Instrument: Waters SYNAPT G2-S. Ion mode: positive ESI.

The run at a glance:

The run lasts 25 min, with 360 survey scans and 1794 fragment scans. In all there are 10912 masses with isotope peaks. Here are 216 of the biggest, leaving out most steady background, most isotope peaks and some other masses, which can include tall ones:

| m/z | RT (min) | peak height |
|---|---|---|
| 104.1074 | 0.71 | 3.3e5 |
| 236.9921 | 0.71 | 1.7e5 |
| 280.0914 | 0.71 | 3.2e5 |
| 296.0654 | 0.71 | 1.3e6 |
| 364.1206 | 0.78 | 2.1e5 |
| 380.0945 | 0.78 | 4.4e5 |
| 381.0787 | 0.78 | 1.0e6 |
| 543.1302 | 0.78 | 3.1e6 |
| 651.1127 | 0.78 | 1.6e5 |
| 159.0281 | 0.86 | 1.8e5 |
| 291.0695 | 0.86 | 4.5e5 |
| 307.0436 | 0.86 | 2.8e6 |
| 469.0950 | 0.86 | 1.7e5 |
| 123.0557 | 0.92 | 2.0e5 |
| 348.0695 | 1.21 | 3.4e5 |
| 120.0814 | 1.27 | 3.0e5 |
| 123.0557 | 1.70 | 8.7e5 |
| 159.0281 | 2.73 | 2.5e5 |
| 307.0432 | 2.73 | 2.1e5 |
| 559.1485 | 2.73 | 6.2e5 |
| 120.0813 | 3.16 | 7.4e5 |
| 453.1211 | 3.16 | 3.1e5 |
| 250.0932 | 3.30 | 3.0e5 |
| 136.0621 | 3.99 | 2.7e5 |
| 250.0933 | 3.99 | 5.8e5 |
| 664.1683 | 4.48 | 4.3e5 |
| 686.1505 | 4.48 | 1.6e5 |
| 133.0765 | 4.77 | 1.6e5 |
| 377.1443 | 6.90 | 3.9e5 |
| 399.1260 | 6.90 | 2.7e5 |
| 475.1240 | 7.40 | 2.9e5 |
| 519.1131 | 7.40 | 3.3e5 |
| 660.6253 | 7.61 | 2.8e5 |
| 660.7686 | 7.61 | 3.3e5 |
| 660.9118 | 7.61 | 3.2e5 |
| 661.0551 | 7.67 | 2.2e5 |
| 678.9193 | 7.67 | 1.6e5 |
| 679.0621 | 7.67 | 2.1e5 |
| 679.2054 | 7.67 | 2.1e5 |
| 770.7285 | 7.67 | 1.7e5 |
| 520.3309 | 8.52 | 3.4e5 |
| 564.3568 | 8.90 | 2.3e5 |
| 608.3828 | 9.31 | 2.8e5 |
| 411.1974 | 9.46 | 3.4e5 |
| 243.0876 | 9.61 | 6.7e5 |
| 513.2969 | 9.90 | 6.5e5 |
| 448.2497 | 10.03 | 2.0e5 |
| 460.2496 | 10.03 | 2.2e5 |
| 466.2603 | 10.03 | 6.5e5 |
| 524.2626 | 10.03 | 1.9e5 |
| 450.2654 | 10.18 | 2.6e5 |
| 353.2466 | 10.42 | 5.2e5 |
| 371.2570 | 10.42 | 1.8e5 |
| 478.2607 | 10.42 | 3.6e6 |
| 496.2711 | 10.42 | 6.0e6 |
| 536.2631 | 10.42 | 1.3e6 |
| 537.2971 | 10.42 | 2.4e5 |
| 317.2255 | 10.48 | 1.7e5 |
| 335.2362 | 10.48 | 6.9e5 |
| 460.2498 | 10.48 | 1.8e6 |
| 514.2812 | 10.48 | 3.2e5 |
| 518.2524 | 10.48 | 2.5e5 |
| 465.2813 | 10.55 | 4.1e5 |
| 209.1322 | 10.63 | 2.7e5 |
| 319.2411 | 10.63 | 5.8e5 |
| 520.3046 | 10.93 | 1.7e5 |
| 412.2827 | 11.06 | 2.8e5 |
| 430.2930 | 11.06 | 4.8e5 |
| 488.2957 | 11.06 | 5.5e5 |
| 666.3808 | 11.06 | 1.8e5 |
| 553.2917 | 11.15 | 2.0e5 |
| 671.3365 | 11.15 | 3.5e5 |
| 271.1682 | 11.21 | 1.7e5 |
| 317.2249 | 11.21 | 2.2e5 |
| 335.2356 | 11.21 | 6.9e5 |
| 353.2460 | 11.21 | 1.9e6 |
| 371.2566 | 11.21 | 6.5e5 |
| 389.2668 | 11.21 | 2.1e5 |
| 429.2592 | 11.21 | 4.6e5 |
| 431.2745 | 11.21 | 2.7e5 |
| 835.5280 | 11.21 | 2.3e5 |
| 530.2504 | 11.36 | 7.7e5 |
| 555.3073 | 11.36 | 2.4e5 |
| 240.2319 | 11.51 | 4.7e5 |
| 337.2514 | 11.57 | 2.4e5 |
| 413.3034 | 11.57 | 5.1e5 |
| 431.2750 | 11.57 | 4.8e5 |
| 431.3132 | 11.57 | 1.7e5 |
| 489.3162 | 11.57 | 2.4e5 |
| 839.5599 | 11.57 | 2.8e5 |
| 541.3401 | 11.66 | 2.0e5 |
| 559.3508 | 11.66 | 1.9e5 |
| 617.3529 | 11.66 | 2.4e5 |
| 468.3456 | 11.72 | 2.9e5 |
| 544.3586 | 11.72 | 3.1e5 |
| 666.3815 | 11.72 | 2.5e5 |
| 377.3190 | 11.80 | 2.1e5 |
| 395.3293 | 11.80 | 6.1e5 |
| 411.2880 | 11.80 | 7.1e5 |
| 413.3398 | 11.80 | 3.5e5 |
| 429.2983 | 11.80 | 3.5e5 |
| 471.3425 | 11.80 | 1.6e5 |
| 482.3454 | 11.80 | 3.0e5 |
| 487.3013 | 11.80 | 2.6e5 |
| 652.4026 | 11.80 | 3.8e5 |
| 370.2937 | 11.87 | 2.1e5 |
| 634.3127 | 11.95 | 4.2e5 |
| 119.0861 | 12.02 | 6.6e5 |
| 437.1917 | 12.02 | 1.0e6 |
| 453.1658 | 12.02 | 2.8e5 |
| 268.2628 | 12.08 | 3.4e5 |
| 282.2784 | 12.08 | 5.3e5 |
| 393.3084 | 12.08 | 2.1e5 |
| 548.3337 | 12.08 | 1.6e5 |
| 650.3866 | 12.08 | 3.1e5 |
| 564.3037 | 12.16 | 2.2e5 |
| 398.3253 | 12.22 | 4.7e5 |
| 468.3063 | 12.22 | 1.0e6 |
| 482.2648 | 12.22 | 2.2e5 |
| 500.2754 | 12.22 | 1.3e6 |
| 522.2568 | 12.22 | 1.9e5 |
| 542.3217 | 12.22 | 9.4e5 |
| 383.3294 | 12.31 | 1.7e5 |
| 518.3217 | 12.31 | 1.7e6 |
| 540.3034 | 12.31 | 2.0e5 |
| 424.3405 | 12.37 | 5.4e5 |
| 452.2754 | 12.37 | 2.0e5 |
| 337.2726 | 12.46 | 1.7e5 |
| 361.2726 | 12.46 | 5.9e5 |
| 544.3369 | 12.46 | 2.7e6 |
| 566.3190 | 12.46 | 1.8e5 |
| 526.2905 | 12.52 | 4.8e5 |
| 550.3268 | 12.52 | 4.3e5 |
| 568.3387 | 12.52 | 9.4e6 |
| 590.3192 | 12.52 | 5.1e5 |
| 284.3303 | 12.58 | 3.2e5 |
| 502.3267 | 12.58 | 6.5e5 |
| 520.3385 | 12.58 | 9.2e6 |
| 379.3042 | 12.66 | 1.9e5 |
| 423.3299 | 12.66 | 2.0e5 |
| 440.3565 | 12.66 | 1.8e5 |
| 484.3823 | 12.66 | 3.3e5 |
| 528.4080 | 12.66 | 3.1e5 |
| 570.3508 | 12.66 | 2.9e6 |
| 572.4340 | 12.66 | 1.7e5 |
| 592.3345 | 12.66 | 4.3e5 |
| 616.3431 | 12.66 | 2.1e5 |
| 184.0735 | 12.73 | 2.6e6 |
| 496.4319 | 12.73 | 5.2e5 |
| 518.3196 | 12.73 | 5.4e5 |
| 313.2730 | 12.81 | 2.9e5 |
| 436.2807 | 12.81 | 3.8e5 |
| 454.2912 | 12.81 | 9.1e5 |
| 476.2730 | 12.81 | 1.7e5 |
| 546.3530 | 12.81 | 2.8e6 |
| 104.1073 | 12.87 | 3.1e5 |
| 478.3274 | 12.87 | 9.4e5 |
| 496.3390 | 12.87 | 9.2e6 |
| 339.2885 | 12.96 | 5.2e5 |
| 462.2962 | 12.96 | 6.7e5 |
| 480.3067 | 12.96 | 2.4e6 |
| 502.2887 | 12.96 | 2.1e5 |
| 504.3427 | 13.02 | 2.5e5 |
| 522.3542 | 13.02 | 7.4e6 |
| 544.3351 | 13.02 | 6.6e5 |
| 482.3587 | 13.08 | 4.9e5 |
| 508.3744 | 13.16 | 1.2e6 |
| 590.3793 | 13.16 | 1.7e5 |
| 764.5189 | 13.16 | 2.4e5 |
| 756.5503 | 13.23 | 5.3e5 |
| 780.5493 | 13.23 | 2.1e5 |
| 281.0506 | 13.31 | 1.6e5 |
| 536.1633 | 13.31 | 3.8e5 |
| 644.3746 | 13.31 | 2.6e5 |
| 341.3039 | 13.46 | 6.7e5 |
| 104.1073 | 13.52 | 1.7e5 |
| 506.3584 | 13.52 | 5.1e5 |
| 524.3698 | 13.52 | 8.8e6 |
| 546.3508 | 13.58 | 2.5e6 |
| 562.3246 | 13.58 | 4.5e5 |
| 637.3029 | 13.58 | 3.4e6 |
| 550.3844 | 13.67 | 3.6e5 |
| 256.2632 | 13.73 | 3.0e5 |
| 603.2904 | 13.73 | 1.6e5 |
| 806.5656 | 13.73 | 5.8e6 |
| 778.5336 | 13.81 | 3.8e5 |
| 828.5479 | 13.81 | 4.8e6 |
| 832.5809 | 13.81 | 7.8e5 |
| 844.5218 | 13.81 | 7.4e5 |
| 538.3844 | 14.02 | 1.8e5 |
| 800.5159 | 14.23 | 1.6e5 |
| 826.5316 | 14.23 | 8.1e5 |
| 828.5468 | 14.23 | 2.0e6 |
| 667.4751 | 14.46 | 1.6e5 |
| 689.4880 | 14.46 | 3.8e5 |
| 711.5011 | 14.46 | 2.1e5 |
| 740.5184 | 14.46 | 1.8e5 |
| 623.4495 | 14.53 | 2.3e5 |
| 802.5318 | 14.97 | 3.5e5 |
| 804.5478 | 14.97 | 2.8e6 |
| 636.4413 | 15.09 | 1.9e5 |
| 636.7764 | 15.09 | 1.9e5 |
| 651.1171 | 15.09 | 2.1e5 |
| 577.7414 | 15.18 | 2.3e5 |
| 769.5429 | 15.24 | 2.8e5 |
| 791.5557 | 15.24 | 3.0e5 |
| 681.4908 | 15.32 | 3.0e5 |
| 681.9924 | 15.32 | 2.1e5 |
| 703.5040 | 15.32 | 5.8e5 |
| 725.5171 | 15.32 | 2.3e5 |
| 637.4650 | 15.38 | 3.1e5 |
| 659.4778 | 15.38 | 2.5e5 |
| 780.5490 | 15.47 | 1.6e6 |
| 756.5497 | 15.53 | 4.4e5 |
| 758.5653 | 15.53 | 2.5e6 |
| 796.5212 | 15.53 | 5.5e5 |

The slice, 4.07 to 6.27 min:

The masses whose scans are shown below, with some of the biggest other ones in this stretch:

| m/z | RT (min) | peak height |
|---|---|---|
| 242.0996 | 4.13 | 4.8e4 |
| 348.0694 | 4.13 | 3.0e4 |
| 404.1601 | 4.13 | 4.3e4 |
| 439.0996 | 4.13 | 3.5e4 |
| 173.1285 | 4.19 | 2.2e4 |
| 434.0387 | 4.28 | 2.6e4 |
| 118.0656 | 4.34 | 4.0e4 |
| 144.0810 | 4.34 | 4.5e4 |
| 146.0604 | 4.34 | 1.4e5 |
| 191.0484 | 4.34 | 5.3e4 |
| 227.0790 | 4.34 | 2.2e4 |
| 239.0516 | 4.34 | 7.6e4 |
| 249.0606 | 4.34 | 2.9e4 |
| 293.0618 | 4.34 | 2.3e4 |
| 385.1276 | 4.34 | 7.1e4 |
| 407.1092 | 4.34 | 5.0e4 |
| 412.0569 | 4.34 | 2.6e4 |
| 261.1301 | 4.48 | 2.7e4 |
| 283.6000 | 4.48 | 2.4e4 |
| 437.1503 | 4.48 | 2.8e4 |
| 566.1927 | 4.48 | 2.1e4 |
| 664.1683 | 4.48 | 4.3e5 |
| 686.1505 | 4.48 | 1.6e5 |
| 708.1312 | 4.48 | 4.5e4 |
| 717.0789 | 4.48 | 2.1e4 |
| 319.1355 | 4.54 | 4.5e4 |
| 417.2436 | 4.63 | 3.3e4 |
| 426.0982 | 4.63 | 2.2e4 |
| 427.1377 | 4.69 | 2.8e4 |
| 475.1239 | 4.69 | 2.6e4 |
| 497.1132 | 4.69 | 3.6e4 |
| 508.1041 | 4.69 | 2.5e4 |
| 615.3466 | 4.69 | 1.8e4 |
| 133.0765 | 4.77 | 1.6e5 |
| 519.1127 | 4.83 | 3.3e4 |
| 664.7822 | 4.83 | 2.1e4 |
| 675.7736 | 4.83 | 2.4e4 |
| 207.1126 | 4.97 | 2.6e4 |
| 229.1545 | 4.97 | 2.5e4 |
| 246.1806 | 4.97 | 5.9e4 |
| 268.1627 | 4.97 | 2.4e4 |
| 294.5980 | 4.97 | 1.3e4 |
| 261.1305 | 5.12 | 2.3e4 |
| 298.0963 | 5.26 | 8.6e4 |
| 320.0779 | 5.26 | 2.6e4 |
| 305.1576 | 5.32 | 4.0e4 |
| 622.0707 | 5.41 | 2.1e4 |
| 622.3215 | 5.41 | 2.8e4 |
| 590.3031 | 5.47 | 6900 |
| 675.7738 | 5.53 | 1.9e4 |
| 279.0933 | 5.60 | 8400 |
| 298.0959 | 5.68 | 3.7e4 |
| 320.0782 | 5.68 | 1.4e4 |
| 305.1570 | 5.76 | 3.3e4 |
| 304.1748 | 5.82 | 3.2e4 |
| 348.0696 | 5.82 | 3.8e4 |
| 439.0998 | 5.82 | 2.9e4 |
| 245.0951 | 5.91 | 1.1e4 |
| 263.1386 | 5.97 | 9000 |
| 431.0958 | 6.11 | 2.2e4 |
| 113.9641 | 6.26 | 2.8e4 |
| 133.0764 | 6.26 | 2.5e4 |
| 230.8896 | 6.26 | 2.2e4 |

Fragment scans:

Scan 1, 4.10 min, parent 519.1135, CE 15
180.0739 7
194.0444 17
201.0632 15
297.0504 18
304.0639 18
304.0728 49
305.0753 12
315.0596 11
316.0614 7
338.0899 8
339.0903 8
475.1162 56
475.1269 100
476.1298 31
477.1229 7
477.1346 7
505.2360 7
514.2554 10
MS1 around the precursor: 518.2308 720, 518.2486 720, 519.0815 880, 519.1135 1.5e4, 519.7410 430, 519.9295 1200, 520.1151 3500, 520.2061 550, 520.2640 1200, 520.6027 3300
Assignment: Probably not a sample metabolite as such: iron adduct ion, FeC18H29N3O11+. This scan alone may not settle the call.

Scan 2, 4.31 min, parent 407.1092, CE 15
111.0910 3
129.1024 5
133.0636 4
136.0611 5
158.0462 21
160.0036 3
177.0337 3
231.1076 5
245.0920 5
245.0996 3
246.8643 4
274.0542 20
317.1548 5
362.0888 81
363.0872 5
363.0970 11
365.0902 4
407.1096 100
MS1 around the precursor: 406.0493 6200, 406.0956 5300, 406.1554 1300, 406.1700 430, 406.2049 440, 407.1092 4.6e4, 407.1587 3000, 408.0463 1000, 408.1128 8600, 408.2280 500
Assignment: Tentatively S-adenosylhomocysteine, Nc1ncnc2c1ncn2C1OC(CSCCC(N)C(=O)O)C(O)C1O (C14H20N6O5S, [M+Na]+). Likely class: 5'-deoxyribonucleosides.
Annotated peaks:
- 407.1096: precursor
- 365.0902: C13H18N4NaO5S+ (loss of CH2N2)
- 363.0970: C13H18N5NaO4S+•
- 362.0888: C13H17N5NaO4S+ (loss of CH3NO)
- 274.0542: C9H9N5NaO4+
- 245.0996: C7H13N6O4+
- 231.1076: C6H16N4NaO4+
- 158.0462: C7H4N5+
- 129.1024: C6H13N2O+
- 111.0910: C6H11N2+
Candidates for C14H20N6O5S [M+Na]+, with the chance of each:
- S-adenosylhomocysteine, Nc1ncnc2c1ncn2C1OC(CSCCC(N)C(=O)O)C(O)C1O: 0.58
- Nc1ncnc2c1ncn2C1OC(CCSCC(N)C(=O)O)C(O)C1O: 0.05
- none of these: 0.37

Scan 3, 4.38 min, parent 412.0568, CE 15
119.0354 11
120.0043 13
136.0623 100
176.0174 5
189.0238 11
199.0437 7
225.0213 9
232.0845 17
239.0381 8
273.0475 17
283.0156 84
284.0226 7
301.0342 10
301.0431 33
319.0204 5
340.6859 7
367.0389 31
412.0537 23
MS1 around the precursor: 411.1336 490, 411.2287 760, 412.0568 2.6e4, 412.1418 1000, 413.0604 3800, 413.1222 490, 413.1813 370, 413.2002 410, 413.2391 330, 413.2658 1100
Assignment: Mass differences fit CH3NO to 367.0389, C5H7NO3 to 283.0156.

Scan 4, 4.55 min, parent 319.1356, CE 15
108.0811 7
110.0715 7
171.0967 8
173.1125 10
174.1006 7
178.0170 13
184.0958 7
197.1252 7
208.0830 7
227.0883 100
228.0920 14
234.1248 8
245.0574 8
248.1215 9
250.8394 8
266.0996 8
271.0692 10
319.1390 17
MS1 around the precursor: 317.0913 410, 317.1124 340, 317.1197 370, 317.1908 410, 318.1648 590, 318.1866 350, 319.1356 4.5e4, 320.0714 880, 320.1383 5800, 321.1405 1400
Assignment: Small ions: 110.0715 C5H8N3+, 108.0811 C7H10N+.

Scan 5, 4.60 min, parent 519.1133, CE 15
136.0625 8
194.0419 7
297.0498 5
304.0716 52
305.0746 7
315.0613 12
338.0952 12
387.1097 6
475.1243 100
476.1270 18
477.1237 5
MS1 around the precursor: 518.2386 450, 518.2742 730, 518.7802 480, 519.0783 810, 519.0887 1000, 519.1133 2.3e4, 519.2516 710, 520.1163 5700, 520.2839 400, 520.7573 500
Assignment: Probably not a sample metabolite as such: iron adduct ion, FeC18H29N3O11+.

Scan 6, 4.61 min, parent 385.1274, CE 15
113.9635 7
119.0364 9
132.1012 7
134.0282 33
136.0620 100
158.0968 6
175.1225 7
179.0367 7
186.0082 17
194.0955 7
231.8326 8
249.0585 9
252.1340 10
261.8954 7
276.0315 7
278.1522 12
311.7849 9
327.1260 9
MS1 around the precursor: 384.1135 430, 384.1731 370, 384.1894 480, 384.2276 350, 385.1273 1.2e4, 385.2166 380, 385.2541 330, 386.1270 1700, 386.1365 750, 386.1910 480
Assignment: This mass peaks at the same time as that of scan 2, and together they fit one molecule, C14H20N6O5S, as [M+Na]+ there and [M+H]+ here. Tentatively S-adenosylhomocysteine, Nc1ncnc2c1ncn2C1OC(CSCCC(N)C(=O)O)C(O)C1O (C14H20N6O5S, [M+H]+). Likely class: 5'-deoxyribonucleosides.
Annotated peaks:
- 252.1340: C12H18N3O3+
- 194.0955: C6H16N3O2S+
- 175.1225: C11H15N2+
- 158.0968: C11H12N+
- 136.0620: C5H6N5+
- 134.0282: C4H8NO2S+
- 119.0364: C5H3N4+
Candidates for C14H20N6O5S [M+H]+, with the chance of each:
- S-adenosylhomocysteine, Nc1ncnc2c1ncn2C1OC(CSCCC(N)C(=O)O)C(O)C1O: 0.58
- none of these: 0.42

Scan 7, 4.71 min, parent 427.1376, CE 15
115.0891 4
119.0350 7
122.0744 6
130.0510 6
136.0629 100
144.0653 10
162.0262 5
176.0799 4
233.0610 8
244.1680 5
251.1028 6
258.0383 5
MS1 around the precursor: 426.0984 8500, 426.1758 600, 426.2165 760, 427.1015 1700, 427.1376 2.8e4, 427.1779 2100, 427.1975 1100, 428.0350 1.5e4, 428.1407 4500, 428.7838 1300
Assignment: Ion C16H23N6O6S+, likely [M+H]+ of C16H22N6O6S; structure open. Likely class: 5'-deoxyribonucleosides. This scan alone may not settle the call.
Annotated peaks:
- 251.1028: C12H15N2O4+
- 144.0653: C6H10NO3+
- 136.0629: C5H6N5+
- 130.0510: C5H8NO3+
- 122.0744: C3H12N3S+
Candidates for C16H22N6O6S [M+H]+, with the chance of each:
- CC(=O)NC(CCSCC1OC(n2cnc3c(N)ncnc32)C(O)C1O)C(=O)O (in silico): 0.19
- none of these: 0.81

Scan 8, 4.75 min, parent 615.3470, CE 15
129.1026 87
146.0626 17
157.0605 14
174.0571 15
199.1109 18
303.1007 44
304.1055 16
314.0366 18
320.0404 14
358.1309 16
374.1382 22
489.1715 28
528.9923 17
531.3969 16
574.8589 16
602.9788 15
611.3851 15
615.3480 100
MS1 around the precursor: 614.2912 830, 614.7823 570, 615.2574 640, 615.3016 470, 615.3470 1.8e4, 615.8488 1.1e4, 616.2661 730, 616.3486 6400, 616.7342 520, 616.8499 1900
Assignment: Reads as multiply charged ion. Another ion of the same compound would help confirm this. The spectrum may be mixed.

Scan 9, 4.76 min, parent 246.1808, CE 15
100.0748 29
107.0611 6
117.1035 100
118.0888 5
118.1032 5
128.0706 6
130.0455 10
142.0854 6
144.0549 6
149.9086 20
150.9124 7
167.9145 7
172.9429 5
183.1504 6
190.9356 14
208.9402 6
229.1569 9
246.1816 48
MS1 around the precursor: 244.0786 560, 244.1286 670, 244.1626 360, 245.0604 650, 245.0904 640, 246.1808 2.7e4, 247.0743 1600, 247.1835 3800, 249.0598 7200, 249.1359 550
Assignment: Best ion formula, uncertain: C11H24N3O3+. Another ion of the same compound would help confirm this.
Annotated peaks:
- 246.1816: precursor
- 183.1504: C10H19N2O+ (loss of CH5NO2)
- 128.0706: C6H10NO2+
- 117.1035: C5H13N2O+
- 107.0611: C6H7N2+

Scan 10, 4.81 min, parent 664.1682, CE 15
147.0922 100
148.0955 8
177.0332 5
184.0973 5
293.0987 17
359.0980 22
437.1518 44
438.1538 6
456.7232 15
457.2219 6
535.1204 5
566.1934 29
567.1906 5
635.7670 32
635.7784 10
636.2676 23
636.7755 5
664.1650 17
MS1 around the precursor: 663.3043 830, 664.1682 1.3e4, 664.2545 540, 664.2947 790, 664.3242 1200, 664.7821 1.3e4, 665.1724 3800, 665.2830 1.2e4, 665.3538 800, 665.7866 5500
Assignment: Small ions: 147.0922 C9H11N2+. The spectrum may be mixed.

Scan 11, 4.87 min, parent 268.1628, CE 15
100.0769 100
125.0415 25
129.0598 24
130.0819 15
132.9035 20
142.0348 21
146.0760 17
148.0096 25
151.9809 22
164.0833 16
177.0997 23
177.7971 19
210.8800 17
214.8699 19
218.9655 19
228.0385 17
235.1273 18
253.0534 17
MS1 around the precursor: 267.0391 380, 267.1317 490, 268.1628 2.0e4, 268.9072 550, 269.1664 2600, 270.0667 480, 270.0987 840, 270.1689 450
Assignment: No confident match or formula.

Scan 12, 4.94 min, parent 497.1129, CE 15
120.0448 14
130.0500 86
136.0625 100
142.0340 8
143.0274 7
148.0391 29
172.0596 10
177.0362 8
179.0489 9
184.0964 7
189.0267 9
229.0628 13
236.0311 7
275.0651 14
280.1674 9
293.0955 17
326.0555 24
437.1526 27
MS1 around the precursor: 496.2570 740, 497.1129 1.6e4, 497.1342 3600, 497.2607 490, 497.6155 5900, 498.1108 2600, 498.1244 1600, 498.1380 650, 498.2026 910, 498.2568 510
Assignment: Small ions: 130.0500 C5H8NO3+. The spectrum may be mixed.

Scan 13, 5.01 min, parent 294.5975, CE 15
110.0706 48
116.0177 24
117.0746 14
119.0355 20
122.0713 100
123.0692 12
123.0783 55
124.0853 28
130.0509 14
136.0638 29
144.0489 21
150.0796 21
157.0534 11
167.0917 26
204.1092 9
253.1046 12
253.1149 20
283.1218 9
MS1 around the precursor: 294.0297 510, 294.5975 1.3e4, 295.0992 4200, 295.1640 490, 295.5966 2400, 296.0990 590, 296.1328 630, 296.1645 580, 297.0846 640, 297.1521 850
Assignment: No confident match or formula.

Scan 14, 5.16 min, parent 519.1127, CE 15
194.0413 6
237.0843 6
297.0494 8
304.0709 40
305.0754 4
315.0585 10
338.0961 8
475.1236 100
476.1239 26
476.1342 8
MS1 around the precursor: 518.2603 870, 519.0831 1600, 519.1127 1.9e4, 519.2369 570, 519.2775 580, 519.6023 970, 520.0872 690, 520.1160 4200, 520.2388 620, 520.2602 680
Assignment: Probably not a sample metabolite as such: iron adduct ion, FeC18H29N3O11+.

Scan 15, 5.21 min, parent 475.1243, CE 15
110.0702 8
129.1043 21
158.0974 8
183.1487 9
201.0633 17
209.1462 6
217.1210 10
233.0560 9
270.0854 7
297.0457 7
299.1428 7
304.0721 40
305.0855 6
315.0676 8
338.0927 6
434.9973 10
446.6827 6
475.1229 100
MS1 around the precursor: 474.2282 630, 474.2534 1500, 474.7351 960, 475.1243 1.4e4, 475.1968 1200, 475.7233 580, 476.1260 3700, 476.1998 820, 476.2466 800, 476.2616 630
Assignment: Small ions: 158.0974 C11H12N+.

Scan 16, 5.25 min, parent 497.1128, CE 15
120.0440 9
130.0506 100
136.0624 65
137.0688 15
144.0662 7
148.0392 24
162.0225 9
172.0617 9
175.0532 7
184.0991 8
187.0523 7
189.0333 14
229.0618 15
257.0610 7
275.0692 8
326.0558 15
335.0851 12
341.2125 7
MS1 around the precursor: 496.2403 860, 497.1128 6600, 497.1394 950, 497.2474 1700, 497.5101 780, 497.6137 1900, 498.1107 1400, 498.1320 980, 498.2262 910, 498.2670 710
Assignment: Small ions: 144.0662 C6H10NO3+, 130.0506 C5H8NO3+. The spectrum may be mixed.

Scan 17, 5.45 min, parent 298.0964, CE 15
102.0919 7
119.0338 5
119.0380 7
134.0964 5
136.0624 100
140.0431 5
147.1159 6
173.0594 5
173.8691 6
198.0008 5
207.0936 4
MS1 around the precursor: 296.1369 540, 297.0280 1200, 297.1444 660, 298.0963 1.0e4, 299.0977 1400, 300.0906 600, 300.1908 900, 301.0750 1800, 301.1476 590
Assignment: Tentatively 5'-methylthioadenosine, CSCC1OC(n2cnc3c(N)ncnc32)C(O)C1O (C11H15N5O3S, [M+H]+). This scan alone may not settle the call.
Annotated peaks:
- 136.0624: C5H6N5+
- 134.0964: C9H12N+
- 102.0919: C5H12NO+
Candidates for C11H15N5O3S [M+H]+, with the chance of each:
- 5'-methylthioadenosine, CSCC1OC(n2cnc3c(N)ncnc32)C(O)C1O: 0.68
- none of these: 0.32

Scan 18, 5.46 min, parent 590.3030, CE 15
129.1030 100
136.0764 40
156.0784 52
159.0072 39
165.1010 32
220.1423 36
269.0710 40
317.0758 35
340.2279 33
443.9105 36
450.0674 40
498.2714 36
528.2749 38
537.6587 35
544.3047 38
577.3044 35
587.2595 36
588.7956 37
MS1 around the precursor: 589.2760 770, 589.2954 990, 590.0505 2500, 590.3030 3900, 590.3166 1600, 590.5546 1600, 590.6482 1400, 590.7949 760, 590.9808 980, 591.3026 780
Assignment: Small ions: 136.0764 C8H10NO+, 129.1030 C6H13N2O+. The spectrum may be mixed.

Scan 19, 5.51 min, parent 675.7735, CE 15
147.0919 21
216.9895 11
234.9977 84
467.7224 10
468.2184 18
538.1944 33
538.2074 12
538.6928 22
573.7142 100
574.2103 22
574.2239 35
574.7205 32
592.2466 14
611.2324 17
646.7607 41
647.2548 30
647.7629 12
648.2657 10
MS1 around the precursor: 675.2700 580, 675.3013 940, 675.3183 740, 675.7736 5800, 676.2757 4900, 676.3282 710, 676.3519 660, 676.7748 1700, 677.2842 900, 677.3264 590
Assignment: Reads as multiply charged ion. Another ion of the same compound would help confirm this. The spectrum may be mixed.

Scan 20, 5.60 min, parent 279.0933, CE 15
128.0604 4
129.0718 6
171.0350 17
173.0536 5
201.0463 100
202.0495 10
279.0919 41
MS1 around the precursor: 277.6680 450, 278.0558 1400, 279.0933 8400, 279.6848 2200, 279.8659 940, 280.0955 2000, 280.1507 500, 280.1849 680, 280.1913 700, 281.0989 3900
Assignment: Tentatively Triphenylphosphine oxide, O=P(c1ccccc1)(c1ccccc1)c1ccccc1 (C18H15OP, [M+H]+). Likely class: Benzene and substituted derivatives. This scan alone may not settle the call.
Annotated peaks:
- 279.0919: precursor
- 201.0463: C12H10OP+ (loss of C6H6)
Candidates for C18H15OP [M+H]+, with the chance of each:
- Triphenylphosphine oxide, O=P(c1ccccc1)(c1ccccc1)c1ccccc1: 0.70
- none of these: 0.30

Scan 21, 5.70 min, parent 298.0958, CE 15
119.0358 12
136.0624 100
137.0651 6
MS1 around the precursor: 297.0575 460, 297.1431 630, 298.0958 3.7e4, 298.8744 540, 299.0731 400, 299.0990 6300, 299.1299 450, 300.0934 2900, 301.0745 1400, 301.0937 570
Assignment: [M+H]+ of C11H15N5O3S, probably 5'-methylthioadenosine, CSCC1OC(n2cnc3c(N)ncnc32)C(O)C1O.
Annotated peaks:
- 136.0624: C5H6N5+ protonated adenine
- 119.0358: C5H3N4+
Candidates for C11H15N5O3S [M+H]+, with the chance of each:
- 5'-methylthioadenosine, CSCC1OC(n2cnc3c(N)ncnc32)C(O)C1O: 0.73
- none of these: 0.27

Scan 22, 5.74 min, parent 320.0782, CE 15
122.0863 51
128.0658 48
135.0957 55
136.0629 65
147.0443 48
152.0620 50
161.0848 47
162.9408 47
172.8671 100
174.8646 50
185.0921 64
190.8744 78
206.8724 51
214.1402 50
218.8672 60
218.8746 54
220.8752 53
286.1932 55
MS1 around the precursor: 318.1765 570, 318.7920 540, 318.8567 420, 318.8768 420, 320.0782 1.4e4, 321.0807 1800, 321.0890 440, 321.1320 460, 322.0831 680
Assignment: Comes out with scan 21, and together they fit one molecule, C11H15N5O3S, as [M+H]+ there and [M+Na]+ here. That would make the ion C11H15N5NaO3S+.

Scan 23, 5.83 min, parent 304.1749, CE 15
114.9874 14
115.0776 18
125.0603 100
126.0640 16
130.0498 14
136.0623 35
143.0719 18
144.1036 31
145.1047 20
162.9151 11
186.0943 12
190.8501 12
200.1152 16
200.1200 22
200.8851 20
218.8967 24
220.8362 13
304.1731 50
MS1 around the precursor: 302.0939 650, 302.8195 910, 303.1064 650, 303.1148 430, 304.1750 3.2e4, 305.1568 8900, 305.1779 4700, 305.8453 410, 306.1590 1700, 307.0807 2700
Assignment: Small ions: 130.0498 C5H8NO3+, 125.0603 C7H9O2+.

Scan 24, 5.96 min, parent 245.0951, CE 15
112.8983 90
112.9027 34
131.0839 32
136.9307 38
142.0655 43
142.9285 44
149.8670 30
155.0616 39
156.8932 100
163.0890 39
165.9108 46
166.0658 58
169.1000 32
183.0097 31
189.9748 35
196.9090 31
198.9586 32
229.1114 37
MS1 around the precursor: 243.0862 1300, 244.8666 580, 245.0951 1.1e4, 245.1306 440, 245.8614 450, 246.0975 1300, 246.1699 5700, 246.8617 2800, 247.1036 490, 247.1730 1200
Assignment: No confident match or formula.

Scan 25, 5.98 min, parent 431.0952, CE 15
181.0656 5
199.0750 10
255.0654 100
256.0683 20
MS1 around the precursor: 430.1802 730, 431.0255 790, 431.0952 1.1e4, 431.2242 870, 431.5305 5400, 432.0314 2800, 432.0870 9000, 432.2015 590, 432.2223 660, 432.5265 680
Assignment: Mass differences fit C6H8O6 to 255.0654. Candidate ion formulas, none certain: C15H20N4O9P+, score 0.12. The spectrum may be mixed.

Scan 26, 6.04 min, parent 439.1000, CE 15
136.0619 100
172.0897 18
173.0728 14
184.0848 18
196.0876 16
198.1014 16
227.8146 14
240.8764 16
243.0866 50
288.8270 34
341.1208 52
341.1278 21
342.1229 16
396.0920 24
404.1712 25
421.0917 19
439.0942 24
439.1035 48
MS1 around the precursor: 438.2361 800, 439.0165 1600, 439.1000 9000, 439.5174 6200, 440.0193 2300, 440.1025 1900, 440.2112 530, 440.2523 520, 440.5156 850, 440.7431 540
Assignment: The ion is C17H20N4O8P+. This scan alone may not settle the call. The spectrum may be mixed.

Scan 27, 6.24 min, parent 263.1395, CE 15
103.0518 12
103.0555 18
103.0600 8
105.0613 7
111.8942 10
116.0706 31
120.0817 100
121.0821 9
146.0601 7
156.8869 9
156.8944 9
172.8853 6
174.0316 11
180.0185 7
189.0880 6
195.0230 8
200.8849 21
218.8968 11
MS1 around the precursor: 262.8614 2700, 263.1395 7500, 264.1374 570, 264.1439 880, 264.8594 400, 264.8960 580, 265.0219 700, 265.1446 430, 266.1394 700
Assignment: Small ions: 120.0817 C8H10N+, 116.0706 C5H10NO2+. The spectrum may be mixed.

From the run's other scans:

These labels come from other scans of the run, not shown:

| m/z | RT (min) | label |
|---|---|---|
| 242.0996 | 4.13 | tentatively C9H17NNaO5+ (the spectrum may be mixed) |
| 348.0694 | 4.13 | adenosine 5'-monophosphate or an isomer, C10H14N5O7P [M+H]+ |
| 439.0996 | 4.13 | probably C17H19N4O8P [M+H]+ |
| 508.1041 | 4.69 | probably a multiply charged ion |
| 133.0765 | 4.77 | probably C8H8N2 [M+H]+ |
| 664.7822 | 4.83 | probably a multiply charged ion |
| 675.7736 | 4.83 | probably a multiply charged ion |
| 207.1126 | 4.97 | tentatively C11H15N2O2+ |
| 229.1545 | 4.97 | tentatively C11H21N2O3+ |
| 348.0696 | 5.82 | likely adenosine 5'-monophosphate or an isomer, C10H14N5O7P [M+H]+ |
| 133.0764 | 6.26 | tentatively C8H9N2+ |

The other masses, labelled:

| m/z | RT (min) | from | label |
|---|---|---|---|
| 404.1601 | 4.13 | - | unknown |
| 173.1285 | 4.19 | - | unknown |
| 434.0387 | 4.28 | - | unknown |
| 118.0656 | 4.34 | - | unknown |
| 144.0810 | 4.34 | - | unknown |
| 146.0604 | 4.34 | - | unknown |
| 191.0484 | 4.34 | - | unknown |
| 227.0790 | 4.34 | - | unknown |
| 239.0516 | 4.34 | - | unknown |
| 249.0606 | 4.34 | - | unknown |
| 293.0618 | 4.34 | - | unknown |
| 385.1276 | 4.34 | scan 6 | tentatively S-adenosylhomocysteine, C14H20N6O5S [M+H]+ |
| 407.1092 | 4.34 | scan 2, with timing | probably [M+Na]+ of the molecule that gives 385.1276 (tentatively S-adenosylhomocysteine) |
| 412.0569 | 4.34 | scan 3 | unknown |
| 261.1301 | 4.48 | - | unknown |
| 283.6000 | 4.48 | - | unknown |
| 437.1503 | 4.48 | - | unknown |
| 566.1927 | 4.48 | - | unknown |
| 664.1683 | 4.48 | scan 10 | unknown |
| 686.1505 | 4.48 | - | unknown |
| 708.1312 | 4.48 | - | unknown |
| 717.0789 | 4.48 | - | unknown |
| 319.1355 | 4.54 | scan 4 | unknown |
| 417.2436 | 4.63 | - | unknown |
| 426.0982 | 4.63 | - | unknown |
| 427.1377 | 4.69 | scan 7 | probably C16H22N6O6S [M+H]+ |
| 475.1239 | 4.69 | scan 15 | unknown |
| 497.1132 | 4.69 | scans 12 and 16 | unknown |
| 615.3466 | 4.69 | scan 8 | probably a multiply charged ion |
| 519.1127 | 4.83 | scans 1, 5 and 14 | probably an iron adduct ion |
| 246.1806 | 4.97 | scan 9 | tentatively C11H24N3O3+ |
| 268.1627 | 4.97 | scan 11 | unknown |
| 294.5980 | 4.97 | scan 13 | unknown |
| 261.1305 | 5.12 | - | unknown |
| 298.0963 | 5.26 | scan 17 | tentatively 5'-methylthioadenosine, C11H15N5O3S [M+H]+ |
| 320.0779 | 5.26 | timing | probably [M+Na]+ of the molecule that gives 298.0963 (tentatively 5'-methylthioadenosine) |
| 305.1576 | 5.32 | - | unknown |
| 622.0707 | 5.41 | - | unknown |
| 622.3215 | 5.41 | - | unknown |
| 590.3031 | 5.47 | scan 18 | unknown |
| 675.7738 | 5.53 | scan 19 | probably a multiply charged ion |
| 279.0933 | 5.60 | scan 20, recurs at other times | tentatively Triphenylphosphine oxide, C18H15OP [M+H]+, usually a lab contaminant (perhaps background, or a peak's tail) |
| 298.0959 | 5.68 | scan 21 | likely 5'-methylthioadenosine, C11H15N5O3S [M+H]+ |
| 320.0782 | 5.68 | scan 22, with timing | probably [M+Na]+ of the molecule that gives 298.0959 (likely 5'-methylthioadenosine) |
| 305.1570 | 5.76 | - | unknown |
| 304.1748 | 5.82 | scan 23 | unknown |
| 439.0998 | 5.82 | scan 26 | probably C17H20N4O8P+ (the spectrum may be mixed) |
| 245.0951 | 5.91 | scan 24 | unknown |
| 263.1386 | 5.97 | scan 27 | unknown |
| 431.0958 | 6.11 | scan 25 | unknown |
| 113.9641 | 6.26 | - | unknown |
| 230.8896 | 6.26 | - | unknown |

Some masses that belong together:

- At 4.34 min, 2 masses probably come from one molecule, tentatively S-adenosylhomocysteine (C14H20N6O5S): 385.1276 [M+H]+ and 407.1092 [M+Na]+.
- At 5.26 min, 2 masses probably come from one molecule, tentatively 5'-methylthioadenosine (C11H15N5O3S): 298.0963 [M+H]+ and 320.0779 [M+Na]+.
- At 5.68 min, 2 masses probably come from one molecule, likely 5'-methylthioadenosine (C11H15N5O3S): 298.0959 [M+H]+ and 320.0782 [M+Na]+.